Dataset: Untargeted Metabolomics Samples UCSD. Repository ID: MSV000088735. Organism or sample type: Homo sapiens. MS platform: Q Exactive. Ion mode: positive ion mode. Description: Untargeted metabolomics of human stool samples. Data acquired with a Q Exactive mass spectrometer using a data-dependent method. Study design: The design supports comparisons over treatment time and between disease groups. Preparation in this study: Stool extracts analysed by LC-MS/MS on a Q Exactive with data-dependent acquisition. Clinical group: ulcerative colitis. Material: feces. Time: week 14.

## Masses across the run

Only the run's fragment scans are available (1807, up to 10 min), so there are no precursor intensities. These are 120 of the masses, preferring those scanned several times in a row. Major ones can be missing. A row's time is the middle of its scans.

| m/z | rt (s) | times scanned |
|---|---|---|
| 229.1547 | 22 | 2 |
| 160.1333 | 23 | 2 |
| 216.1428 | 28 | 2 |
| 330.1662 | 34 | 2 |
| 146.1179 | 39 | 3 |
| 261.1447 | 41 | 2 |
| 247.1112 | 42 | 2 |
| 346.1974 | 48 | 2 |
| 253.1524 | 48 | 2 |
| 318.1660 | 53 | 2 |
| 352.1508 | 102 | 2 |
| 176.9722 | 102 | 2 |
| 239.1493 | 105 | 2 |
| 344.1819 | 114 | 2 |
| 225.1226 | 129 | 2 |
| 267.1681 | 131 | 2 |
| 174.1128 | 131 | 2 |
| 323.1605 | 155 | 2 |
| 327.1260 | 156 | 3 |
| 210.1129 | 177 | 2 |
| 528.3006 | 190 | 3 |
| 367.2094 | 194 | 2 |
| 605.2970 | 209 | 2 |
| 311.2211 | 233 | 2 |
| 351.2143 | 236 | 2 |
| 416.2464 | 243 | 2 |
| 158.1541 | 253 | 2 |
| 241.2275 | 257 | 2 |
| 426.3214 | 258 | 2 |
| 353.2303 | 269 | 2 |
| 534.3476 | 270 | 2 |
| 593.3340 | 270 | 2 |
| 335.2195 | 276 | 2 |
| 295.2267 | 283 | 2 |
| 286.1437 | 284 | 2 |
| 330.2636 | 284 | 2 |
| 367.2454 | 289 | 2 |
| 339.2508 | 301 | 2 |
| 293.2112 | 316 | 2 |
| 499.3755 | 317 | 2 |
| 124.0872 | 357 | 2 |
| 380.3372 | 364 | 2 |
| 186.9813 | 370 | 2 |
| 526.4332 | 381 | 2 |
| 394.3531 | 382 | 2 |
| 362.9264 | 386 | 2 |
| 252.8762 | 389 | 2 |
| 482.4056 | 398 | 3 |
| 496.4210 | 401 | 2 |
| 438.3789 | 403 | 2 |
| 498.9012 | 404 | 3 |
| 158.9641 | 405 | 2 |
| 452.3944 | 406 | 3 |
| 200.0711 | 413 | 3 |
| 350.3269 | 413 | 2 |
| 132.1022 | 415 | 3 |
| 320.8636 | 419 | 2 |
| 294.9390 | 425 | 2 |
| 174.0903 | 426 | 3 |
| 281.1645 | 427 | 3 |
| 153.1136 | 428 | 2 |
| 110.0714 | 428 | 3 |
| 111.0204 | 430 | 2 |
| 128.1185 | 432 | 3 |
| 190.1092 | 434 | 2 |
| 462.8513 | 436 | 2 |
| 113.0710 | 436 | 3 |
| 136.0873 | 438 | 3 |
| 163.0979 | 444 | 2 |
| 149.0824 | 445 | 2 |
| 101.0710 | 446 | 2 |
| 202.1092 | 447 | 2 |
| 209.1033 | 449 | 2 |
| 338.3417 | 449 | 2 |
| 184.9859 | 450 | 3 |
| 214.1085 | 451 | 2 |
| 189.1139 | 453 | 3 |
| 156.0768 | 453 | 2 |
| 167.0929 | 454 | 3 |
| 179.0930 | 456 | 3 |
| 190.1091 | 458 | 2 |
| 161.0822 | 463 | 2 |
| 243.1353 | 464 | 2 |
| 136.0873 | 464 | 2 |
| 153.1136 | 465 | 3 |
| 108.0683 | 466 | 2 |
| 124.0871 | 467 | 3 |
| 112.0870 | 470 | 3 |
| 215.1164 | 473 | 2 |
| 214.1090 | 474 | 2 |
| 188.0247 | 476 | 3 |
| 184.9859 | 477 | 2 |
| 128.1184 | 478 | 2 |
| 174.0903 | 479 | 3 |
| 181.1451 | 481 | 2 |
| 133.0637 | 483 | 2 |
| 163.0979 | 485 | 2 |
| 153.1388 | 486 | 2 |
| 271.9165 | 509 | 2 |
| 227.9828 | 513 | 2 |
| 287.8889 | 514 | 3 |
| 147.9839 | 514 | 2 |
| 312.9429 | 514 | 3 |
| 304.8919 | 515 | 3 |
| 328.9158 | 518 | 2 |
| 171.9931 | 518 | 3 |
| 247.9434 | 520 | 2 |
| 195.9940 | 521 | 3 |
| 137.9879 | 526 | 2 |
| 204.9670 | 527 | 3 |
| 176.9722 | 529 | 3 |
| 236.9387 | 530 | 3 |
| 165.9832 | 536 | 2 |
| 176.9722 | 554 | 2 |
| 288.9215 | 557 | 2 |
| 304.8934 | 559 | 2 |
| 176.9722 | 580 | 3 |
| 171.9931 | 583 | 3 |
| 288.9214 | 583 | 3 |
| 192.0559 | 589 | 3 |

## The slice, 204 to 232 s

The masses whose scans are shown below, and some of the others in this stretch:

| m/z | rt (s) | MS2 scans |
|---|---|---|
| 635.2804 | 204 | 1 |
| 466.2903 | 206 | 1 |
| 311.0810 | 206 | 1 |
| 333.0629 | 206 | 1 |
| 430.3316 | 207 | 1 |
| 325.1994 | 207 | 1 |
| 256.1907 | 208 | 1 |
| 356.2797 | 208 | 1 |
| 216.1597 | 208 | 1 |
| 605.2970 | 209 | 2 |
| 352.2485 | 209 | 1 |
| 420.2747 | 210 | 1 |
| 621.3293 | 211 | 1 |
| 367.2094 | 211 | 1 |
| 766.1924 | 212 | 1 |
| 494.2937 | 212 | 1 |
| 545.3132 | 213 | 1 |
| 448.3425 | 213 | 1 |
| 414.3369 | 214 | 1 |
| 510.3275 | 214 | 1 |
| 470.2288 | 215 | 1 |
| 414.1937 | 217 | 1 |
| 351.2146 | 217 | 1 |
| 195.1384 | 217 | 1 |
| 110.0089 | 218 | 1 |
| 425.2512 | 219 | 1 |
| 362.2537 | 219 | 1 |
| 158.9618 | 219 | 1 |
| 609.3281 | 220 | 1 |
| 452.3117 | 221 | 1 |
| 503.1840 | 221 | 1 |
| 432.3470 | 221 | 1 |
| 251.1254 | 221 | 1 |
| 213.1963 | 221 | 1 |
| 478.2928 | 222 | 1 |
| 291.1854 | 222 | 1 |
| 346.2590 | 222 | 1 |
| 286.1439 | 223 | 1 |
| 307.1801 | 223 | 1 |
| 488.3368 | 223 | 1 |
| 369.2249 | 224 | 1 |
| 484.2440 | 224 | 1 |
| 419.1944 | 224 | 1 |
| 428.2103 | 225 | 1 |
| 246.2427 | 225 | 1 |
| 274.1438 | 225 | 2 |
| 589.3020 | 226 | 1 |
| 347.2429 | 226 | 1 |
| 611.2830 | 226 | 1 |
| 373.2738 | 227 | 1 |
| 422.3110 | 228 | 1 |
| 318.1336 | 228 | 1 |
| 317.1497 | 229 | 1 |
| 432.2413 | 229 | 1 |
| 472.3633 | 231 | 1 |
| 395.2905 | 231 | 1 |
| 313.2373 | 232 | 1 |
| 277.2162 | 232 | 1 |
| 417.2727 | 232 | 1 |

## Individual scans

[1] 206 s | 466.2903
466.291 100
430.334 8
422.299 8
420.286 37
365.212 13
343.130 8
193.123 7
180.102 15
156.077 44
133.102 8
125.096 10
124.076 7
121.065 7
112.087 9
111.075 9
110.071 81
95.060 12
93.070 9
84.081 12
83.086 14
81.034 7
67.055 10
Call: Losses from the precursor: CH2O2 to 420.286. Small ions: 156.077 C6H10N3O2+, 133.102 C10H13+, 125.096 C8H13O+, 124.076 C7H10NO+, 121.065 C8H9O+, 110.071 C5H8N3+, 95.060 C5H7N2+, 93.070 C7H9+, 84.081 C5H10N+, 83.086 C6H11+, 81.034 C5H5O+, 67.055 C5H7+. Candidate ion formulas, none certain: C24H40N3O6+, score 0.20.

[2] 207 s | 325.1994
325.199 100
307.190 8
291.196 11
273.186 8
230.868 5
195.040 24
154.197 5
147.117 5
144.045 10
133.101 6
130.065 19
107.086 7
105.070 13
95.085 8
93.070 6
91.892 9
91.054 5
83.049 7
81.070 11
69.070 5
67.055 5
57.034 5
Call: Losses from the precursor: H2O to 307.190. Small ions: 147.117 C11H15+, 133.101 C10H13+, 130.065 C9H8N+, 107.086 C8H11+, 105.070 C8H9+, 95.085 C7H11+, 93.070 C7H9+, 91.054 C7H7+, 83.049 C5H7O+, 81.070 C6H9+, 69.070 C5H9+, 67.055 C5H7+, 57.034 C3H5O+.

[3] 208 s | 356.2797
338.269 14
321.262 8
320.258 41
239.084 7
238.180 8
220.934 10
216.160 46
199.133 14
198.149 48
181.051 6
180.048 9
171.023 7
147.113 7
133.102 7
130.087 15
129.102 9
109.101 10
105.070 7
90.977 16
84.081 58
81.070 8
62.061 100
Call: A weak lead: NAE 18:2;O2, C20H37NO4, [M+H]+.
Annotated peaks:
338.269 C20H36NO3+ (H2O lost)
320.258 C20H34NO2+ (2 H2O lost)
238.180 C14H24NO2+
216.160 C11H22NO3+
199.133 C11H19O3+
198.149 C11H20NO2+
133.102 C10H13+
130.087 C6H12NO2+
109.101 C8H13+
105.070 C8H9+
84.081 C5H10N+
81.070 C6H9+
62.061 C2H8NO+

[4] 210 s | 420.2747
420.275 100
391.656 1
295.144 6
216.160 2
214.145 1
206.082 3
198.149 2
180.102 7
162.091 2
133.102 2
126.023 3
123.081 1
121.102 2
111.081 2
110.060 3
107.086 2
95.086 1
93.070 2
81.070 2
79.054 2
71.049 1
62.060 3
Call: Best ion formula, uncertain: C24H38NO5+.
Annotated peaks:
420.275 C24H38NO5+ precursor
216.160 C11H22NO3+
214.145 C11H20NO3+
206.082 C11H12NO3+
198.149 C11H20NO2+
180.102 C10H14NO2+
162.091 C10H12NO+
133.102 C10H13+
123.081 C8H11O+
121.102 C9H13+
111.081 C7H11O+
110.060 C6H8NO+
107.086 C8H11+
95.086 C7H11+
93.070 C7H9+
81.070 C6H9+
79.054 C6H7+
71.049 C4H7O+
62.060 C2H8NO+

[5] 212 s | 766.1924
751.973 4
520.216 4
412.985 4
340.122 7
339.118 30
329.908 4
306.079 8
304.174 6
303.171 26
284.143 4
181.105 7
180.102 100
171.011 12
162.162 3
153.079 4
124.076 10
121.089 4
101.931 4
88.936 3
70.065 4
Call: Best ion formula, uncertain: C37H40N3O9S3+. Class: Benzene and substituted derivatives.
Structure candidates for C37H36N2O9S3 [M+NH4]+, most likely first:
Acid Blue 9, CCN(Cc1cccc(S(=O)(=O)O)c1)c1ccc(C(=C2C=CC(=[N+](CC)Cc3cccc(S(=O)(=O)[O-])c3)C=C2)c2ccccc2S(=O)(=O)O)cc1: 26%
CCN(Cc1ccc(S(=O)(=O)O)cc1)c1ccc(C(=C2C=CC(=[N+](CC)Cc3ccc(S(=O)(=O)O)cc3)C=C2)c2ccccc2S(=O)(=O)[O-])cc1: 4%
not listed: 70%
Annotated peaks:
303.171 C17H23N2O3+
180.102 C10H14NO2+
171.011 C7H7O3S+
124.076 C7H10NO+

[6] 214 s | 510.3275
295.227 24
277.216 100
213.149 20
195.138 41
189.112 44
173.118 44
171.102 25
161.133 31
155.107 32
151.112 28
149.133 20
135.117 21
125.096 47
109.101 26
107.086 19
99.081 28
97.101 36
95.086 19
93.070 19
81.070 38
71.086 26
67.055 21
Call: Ion C24H48NO10+, likely [M+NH4]+ of C24H44O10; structure open.
Annotated peaks:
277.216 C18H29O2+
213.149 C12H21O3+
195.138 C12H19O2+
189.112 C9H17O4+
173.118 C9H17O3+
171.102 C9H15O3+
161.133 C12H17+
155.107 C9H15O2+
151.112 C10H15O+
149.133 C11H17+
135.117 C10H15+
125.096 C8H13O+
109.101 C8H13+
107.086 C8H11+
99.081 C6H11O+
97.101 C7H13+
95.086 C7H11+
93.070 C7H9+
81.070 C6H9+
71.086 C5H11+
67.055 C5H7+

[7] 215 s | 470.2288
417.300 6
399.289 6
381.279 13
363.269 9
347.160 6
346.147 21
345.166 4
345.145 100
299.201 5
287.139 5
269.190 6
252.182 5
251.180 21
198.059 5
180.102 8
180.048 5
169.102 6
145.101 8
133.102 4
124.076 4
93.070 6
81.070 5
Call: Best ion formula, uncertain: C25H32N3O6+. Another ion of the same compound would help confirm this.
Annotated peaks:
347.160 C18H23N2O5+
345.145 C18H21N2O5+
299.201 C20H27O2+
287.139 C16H19N2O3+
269.190 C19H25O+
251.180 C19H23+
180.102 C10H14NO2+
169.102 C13H13+
145.101 C11H13+
133.102 C10H13+
124.076 C7H10NO+
93.070 C7H9+
81.070 C6H9+

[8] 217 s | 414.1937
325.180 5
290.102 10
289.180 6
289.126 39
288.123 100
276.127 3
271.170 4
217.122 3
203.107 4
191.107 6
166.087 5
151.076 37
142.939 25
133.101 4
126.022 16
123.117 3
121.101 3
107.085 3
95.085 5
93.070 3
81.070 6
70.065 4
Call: Ion C20H32NO6S+, likely [M+H]+ of C20H31NO6S; structure open. Much of the strong signal is not assigned to this ion.

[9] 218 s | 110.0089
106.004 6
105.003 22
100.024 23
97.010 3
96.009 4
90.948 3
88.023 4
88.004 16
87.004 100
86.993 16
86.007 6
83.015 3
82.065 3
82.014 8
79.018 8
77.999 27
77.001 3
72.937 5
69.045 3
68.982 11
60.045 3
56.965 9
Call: Reads as magnesium adduct ion (MgC3H4NO2+).

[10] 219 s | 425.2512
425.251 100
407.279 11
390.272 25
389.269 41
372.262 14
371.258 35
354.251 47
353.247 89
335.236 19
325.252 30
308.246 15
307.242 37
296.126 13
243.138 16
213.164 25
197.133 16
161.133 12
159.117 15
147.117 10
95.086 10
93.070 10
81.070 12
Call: Best ion formula, uncertain: C21H38NaO7+. Another ion of the same compound would help confirm this. Much of the strong signal is not assigned to this ion.

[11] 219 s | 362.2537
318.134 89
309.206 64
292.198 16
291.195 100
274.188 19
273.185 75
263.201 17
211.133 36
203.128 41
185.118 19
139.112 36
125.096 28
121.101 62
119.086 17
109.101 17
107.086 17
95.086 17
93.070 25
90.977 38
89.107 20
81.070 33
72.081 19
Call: Ion C18H36NO6+, likely [M+NH4]+ of C18H32O6; structure open.
Annotated peaks:
309.206 C18H29O4+ (2 H2O + NH3 lost)
291.195 C18H27O3+
273.185 C18H25O2+
263.201 C17H27O2+
203.128 C10H19O4+
185.118 C10H17O3+
139.112 C9H15O+
125.096 C8H13O+
121.101 C9H13+
119.086 C9H11+
109.101 C8H13+
107.086 C8H11+
95.086 C7H11+
93.070 C7H9+
81.070 C6H9+

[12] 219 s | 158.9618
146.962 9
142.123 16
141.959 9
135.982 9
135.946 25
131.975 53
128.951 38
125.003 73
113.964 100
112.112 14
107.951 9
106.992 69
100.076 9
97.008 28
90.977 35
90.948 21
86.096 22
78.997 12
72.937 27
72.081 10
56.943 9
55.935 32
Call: Likely salt cluster ion.

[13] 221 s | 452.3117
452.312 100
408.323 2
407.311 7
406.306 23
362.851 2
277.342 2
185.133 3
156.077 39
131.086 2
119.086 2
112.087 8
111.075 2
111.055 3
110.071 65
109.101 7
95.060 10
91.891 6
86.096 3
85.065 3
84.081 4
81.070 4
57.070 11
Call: Ion C24H42N3O5+, likely [M+H]+ of C24H41N3O5; structure open.
Structure candidates for C24H41N3O5 [M+H]+, most likely first:
O=C(O)CCCCCCCCCCCCCCCCC(=O)NC(Cc1cnc[nH]1)C(=O)O (in silico): 12%
O=C(CCCCCCCC1OC1CCCCCCCCO)NC(Cc1cnc[nH]1)C(=O)O (in silico): 4%
not listed: 84%
Annotated peaks:
452.312 C24H42N3O5+ precursor
406.306 C23H40N3O3+ (CH2O2 lost)
185.133 C14H17+
156.077 C6H10N3O2+
112.087 C5H10N3+
111.055 C5H7N2O+
110.071 C5H8N3+
109.101 C8H13+
95.060 C5H7N2+
85.065 C5H9O+
84.081 C5H10N+
81.070 C6H9+
57.070 C4H9+

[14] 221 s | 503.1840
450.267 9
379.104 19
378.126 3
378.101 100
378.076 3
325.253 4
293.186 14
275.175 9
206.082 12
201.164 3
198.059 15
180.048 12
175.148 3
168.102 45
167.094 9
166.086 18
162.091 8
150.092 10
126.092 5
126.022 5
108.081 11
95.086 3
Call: Small ions: 150.092 C9H12NO+, 126.092 C7H12NO+, 108.081 C7H10N+.

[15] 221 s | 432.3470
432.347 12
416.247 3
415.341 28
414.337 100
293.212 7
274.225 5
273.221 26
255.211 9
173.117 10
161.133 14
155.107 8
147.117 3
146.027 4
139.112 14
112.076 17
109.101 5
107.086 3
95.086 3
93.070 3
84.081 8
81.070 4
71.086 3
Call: [M+H]+ of C27H45NO3; a weak lead is CC1CNC2C(C)C3C(CC4C5CCC6CC(O)CCC6(C)C5CCC43C)OC2(O)C1 or something close to it.
Structure candidates for C27H45NO3 [M+H]+, most likely first:
CC1CNC2C(C)C3C(CC4C5CCC6CC(O)CCC6(C)C5CCC43C)OC2(O)C1: 35%
CC1CNC2(CC1O)OC1CC3C4CCC5CC(O)CCC5(C)C4CCC3(C)C1C2C: 6%
Peimine, CC1CCC2N(C1)CC1C3CC4C(CC(O)C5CC(O)CCC54C)C3CCC1C2(C)O: 3%
not listed: 56%
Annotated peaks:
432.347 C27H46NO3+ precursor
414.337 C27H44NO2+ (H2O lost)
293.212 C18H29O3+
273.221 C19H29O+
255.211 C19H27+
173.117 C9H17O3+
161.133 C12H17+
155.107 C9H15O2+
139.112 C9H15O+
112.076 C6H10NO+
109.101 C8H13+
84.081 C5H10N+
81.070 C6H9+

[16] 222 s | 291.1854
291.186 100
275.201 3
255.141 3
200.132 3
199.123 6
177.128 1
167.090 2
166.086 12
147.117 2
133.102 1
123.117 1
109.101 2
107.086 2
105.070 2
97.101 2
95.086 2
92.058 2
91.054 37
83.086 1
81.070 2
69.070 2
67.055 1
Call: [M]+ of C20H23N2; best candidate, uncertain: 1,3-dibenzyl-2,4,5-trimethyl-1H-imidazol-3-ium, Cc1c(C)[n+](Cc2ccccc2)c(C)n1Cc1ccccc1.
Structure candidates for C20H23N2 [M]+, most likely first:
1,3-dibenzyl-2,4,5-trimethyl-1H-imidazol-3-ium, Cc1c(C)[n+](Cc2ccccc2)c(C)n1Cc1ccccc1: 55%
not listed: 45%
Annotated peaks:
291.186 C20H23N2+ precursor
199.123 C13H15N2+ (C7H8 lost)
147.117 C11H15+
109.101 C8H13+
107.086 C8H11+
105.070 C8H9+
97.101 C7H13+
95.086 C7H11+
91.054 C7H7+
81.070 C6H9+
69.070 C5H9+

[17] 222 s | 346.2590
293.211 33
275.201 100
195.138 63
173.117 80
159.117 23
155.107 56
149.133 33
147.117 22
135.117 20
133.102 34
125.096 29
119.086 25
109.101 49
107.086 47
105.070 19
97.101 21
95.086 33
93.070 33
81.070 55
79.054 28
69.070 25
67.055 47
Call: Ion C18H36NO5+, likely [M+NH4]+ of C18H32O5; structure open. Class: Fatty Acyls.
Annotated peaks:
293.211 C18H29O3+ (2 H2O + NH3 lost)
275.201 C18H27O2+
173.117 C9H17O3+
159.117 C12H15+
155.107 C9H15O2+
149.133 C11H17+
147.117 C11H15+
135.117 C10H15+
133.102 C10H13+
125.096 C8H13O+
119.086 C9H11+
109.101 C8H13+
107.086 C8H11+
105.070 C8H9+
97.101 C7H13+
95.086 C7H11+
93.070 C7H9+
81.070 C6H9+
79.054 C6H7+
69.070 C5H9+
67.055 C5H7+

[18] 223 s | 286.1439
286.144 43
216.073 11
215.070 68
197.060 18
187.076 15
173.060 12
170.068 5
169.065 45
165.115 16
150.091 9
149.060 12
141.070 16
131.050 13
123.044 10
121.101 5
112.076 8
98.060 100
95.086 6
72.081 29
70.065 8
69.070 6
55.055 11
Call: Ion C17H20NO3+, likely [M+H]+ of C17H19NO3; structure open.
Structure candidates for C17H19NO3 [M+H]+, most likely first:
O=C(C=CC=CC=Cc1ccc(O)c(O)c1)N1CCCC1 (in silico): 17%
not listed: 83%
Annotated peaks:
286.144 C17H20NO3+ precursor
215.070 C13H11O3+ (C4H9N lost)
197.060 C13H9O2+ (C4H11NO lost)
187.076 C12H11O2+ (C5H9NO lost)
173.060 C11H9O2+
169.065 C12H9O+
165.115 C10H15NO+•
150.091 C9H12NO+
149.060 C9H9O2+
141.070 C11H9+
131.050 C9H7O+
123.044 C7H7O2+
121.101 C9H13+
112.076 C6H10NO+
98.060 C5H8NO+
95.086 C7H11+
72.081 C4H10N+
70.065 C4H8N+
69.070 C5H9+
55.055 C4H7+

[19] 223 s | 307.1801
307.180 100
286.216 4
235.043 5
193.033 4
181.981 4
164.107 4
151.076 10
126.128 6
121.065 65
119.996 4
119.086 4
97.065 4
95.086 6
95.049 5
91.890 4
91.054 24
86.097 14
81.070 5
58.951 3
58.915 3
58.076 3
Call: Composition C20H23N2O+; not identified further.
Annotated peaks:
307.180 C20H23N2O+ precursor
164.107 C10H14NO+
126.128 C8H16N+
121.065 C8H9O+
119.086 C9H11+
97.065 C6H9O+
95.086 C7H11+
95.049 C6H7O+
91.054 C7H7+
86.097 C5H12N+
81.070 C6H9+

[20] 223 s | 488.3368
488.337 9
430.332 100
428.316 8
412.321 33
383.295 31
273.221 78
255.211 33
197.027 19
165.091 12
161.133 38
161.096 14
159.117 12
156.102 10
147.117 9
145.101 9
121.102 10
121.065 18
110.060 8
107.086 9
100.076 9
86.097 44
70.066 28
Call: Ion C29H46NO5+, likely [M+H]+ of C29H45NO5; structure open.
Structure candidates for C29H45NO5 [M+H]+, most likely first:
CC(=O)OC1CCC2(C)C(CCC3C2CCC2(C)C3CC3OC4(OCC(C)CC4=NO)C(C)C32)C1: 48%
CC(=O)OC1CCC2(C)C(CCC3C2CCC2(C)C3CC3OC4(CC(C)CO4)C(=NO)C(C)C32)C1: 5%
not listed: 47%
Annotated peaks:
488.337 C29H46NO5+ precursor
430.332 C27H44NO3+ (C2H2O2 lost)
428.316 C27H42NO3+ (C2H4O2 lost)
412.321 C27H42NO2+ (C2H4O3 lost)
383.295 C26H39O2+
273.221 C19H29O+
255.211 C19H27+
165.091 C10H13O2+
161.133 C12H17+
161.096 C11H13O+
159.117 C12H15+
156.102 C8H14NO2+
147.117 C11H15+
145.101 C11H13+
121.102 C9H13+
121.065 C8H9O+
110.060 C6H8NO+
107.086 C8H11+
100.076 C5H10NO+
86.097 C5H12N+
70.066 C4H8N+

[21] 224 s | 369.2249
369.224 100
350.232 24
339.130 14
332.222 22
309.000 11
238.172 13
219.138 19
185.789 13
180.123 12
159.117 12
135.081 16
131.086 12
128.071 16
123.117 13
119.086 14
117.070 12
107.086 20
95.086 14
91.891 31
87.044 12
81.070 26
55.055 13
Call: Composition C18H34NaO6+; not identified further. Another ion of the same compound would help confirm this.

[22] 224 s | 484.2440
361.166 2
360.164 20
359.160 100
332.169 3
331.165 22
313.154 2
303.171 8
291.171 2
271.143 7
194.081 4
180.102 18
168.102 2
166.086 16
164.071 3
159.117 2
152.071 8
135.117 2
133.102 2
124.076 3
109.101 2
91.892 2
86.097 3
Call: Ion C26H34N3O6+, likely [M+H]+ of C26H33N3O6; structure open.
Annotated peaks:
359.160 C19H23N2O5+
331.165 C18H23N2O4+
303.171 C17H23N2O3+
271.143 C16H19N2O2+
194.081 C10H12NO3+
180.102 C10H14NO2+
166.086 C9H12NO2+
152.071 C8H10NO2+

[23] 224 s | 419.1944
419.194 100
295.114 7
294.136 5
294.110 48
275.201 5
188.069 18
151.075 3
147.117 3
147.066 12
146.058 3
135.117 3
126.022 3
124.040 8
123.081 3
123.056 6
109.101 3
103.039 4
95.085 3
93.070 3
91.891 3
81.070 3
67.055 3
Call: Best ion formula, uncertain: C23H28N2NaO4+.
Annotated peaks:
419.194 C23H28N2NaO4+ precursor
294.136 C18H18N2O2+•
294.110 C16H17NNaO3+
188.069 C9H11NNaO2+
151.075 C9H11O2+
147.117 C11H15+
147.066 C6H11O4+
146.058 C7H9NNaO+
135.117 C10H15+
124.040 C6H6NO2+
123.081 C8H11O+
123.056 C6H7N2O+
109.101 C8H13+
103.039 C4H7O3+
95.085 C7H11+
93.070 C7H9+
81.070 C6H9+
67.055 C5H7+

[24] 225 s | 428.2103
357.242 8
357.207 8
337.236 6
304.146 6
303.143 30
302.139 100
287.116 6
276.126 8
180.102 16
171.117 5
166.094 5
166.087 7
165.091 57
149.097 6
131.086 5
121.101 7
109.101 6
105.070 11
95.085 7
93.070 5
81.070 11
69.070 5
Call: Composition C21H34NO6S+; not identified further. A better scan would help confirm this.

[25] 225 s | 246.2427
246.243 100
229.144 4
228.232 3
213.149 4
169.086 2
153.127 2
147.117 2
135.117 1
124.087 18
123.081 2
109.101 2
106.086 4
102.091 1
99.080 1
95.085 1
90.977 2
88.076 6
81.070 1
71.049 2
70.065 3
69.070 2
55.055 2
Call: Composition C14H32NO2+; not identified further.

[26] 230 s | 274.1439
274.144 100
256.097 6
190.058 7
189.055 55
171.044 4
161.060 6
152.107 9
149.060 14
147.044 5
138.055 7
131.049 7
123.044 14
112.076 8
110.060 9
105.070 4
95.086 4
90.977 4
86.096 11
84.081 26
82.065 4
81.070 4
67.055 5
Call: Ion C16H20NO3+, likely [M+H]+ of C16H19NO3; structure open.
Structure candidates for C16H19NO3 [M+H]+, most likely first:
O=C(C=CC=Cc1ccc(O)c(O)c1)N1CCCCC1: 52%
not listed: 48%
Annotated peaks:
274.144 C16H20NO3+ precursor
189.055 C11H9O3+ (C5H11N lost)
171.044 C11H7O2+
161.060 C10H9O2+
152.107 C9H14NO+
149.060 C9H9O2+
147.044 C9H7O2+
138.055 C7H8NO2+
131.049 C9H7O+
123.044 C7H7O2+
112.076 C6H10NO+
110.060 C6H8NO+
105.070 C8H9+
95.086 C7H11+
86.096 C5H12N+
84.081 C5H10N+
82.065 C5H8N+
81.070 C6H9+
67.055 C5H7+

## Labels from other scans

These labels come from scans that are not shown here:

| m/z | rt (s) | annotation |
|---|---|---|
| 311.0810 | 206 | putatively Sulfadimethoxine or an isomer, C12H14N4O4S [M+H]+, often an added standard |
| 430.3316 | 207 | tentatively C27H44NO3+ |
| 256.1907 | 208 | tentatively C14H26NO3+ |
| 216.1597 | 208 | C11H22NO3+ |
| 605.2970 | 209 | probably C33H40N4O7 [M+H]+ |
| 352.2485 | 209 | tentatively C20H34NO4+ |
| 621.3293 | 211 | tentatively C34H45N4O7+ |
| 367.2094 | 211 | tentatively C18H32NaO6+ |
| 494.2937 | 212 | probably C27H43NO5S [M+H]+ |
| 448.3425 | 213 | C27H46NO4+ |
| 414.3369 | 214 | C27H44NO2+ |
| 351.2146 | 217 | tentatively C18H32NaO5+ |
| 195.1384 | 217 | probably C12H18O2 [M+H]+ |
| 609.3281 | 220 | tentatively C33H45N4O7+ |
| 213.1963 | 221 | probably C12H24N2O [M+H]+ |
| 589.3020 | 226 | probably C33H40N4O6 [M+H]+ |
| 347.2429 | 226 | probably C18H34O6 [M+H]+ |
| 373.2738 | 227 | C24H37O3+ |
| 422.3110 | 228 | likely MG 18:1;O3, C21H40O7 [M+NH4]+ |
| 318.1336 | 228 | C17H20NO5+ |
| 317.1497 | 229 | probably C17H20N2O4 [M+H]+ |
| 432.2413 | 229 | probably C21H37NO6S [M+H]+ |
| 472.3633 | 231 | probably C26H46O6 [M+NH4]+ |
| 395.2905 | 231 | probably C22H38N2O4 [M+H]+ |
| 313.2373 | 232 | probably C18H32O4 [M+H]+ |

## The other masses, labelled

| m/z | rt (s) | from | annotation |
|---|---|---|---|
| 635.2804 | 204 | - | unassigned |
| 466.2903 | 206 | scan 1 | unassigned |
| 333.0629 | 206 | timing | probably [M+Na]+ of the molecule that gives 311.0810 (putatively Sulfadimethoxine or an isomer), often an added standard |
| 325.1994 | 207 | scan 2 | unassigned |
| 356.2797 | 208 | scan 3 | tentatively NAE 18:2;O2, C20H37NO4 [M+H]+ |
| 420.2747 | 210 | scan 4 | tentatively C24H38NO5+ |
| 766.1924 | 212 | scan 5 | tentatively C37H40N3O9S3+ |
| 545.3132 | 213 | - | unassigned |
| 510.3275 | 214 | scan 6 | probably C24H44O10 [M+NH4]+ |
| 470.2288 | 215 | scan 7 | tentatively C25H32N3O6+ |
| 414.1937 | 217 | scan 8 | probably C20H31NO6S [M+H]+ (the spectrum may be mixed) |
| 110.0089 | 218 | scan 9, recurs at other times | probably a magnesium adduct ion (perhaps background, or a peak's tail) |
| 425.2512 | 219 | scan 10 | tentatively C21H38NaO7+ (the spectrum may be mixed) |
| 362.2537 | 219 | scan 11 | probably C18H32O6 [M+NH4]+ |
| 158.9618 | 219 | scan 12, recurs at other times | probably a salt cluster ion (perhaps background, or a peak's tail) |
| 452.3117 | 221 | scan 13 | probably C24H41N3O5 [M+H]+ |
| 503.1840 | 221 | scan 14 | unassigned |
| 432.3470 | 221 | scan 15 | tentatively CC1CNC2C(C)C3C(CC4C5CCC6CC(O)CCC6(C)C5CCC43C)OC2(O)C1 or an isomer, C27H45NO3 [M+H]+ |
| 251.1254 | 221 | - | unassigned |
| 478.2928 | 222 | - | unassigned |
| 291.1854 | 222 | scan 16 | tentatively 1,3-dibenzyl-2,4,5-trimethyl-1H-imidazol-3-ium, C20H23N2 [M]+, usually a lab contaminant |
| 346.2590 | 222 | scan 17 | probably C18H32O5 [M+NH4]+ |
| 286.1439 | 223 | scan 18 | probably C17H19NO3 [M+H]+ |
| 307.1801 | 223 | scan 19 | C20H23N2O+ |
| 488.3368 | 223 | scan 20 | probably C29H45NO5 [M+H]+ |
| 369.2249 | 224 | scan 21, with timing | probably [M+Na]+ of the molecule that gives 347.2429 (C18H34O6) |
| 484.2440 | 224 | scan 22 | probably C26H33N3O6 [M+H]+ |
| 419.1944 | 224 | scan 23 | tentatively C23H28N2NaO4+ |
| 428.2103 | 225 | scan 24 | probably C21H34NO6S+ |
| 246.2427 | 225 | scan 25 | probably C14H32NO2+ |
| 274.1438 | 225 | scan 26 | probably C16H19NO3 [M+H]+ |
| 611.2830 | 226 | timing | probably [M+Na]+ of the molecule that gives 589.3020 (C33H40N4O6) |
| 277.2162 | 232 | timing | probably [M+H-2H2O]+ of the molecule that gives 313.2373 (C18H32O4) |
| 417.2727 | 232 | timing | probably [M+Na]+ of the molecule that gives 395.2905 (C22H38N2O4) |

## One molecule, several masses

- At 206 s, 2 masses probably come from one molecule, putatively Sulfadimethoxine or an isomer (C12H14N4O4S), often an added standard: 311.0810 [M+H]+ and 333.0629 [M+Na]+.
- At 226 s, 2 masses probably come from one molecule, C33H40N4O6: 589.3020 [M+H]+ and 611.2830 [M+Na]+.
- At 226 s, 2 masses probably come from one molecule, C18H34O6: 347.2429 [M+H]+ and 369.2249 [M+Na]+.
- At 231 s, 2 masses probably come from one molecule, C22H38N2O4: 395.2905 [M+H]+ and 417.2727 [M+Na]+.
- At 232 s, 2 masses probably come from one molecule, C18H32O4: 313.2373 [M+H]+ and 277.2162 [M+H-2H2O]+.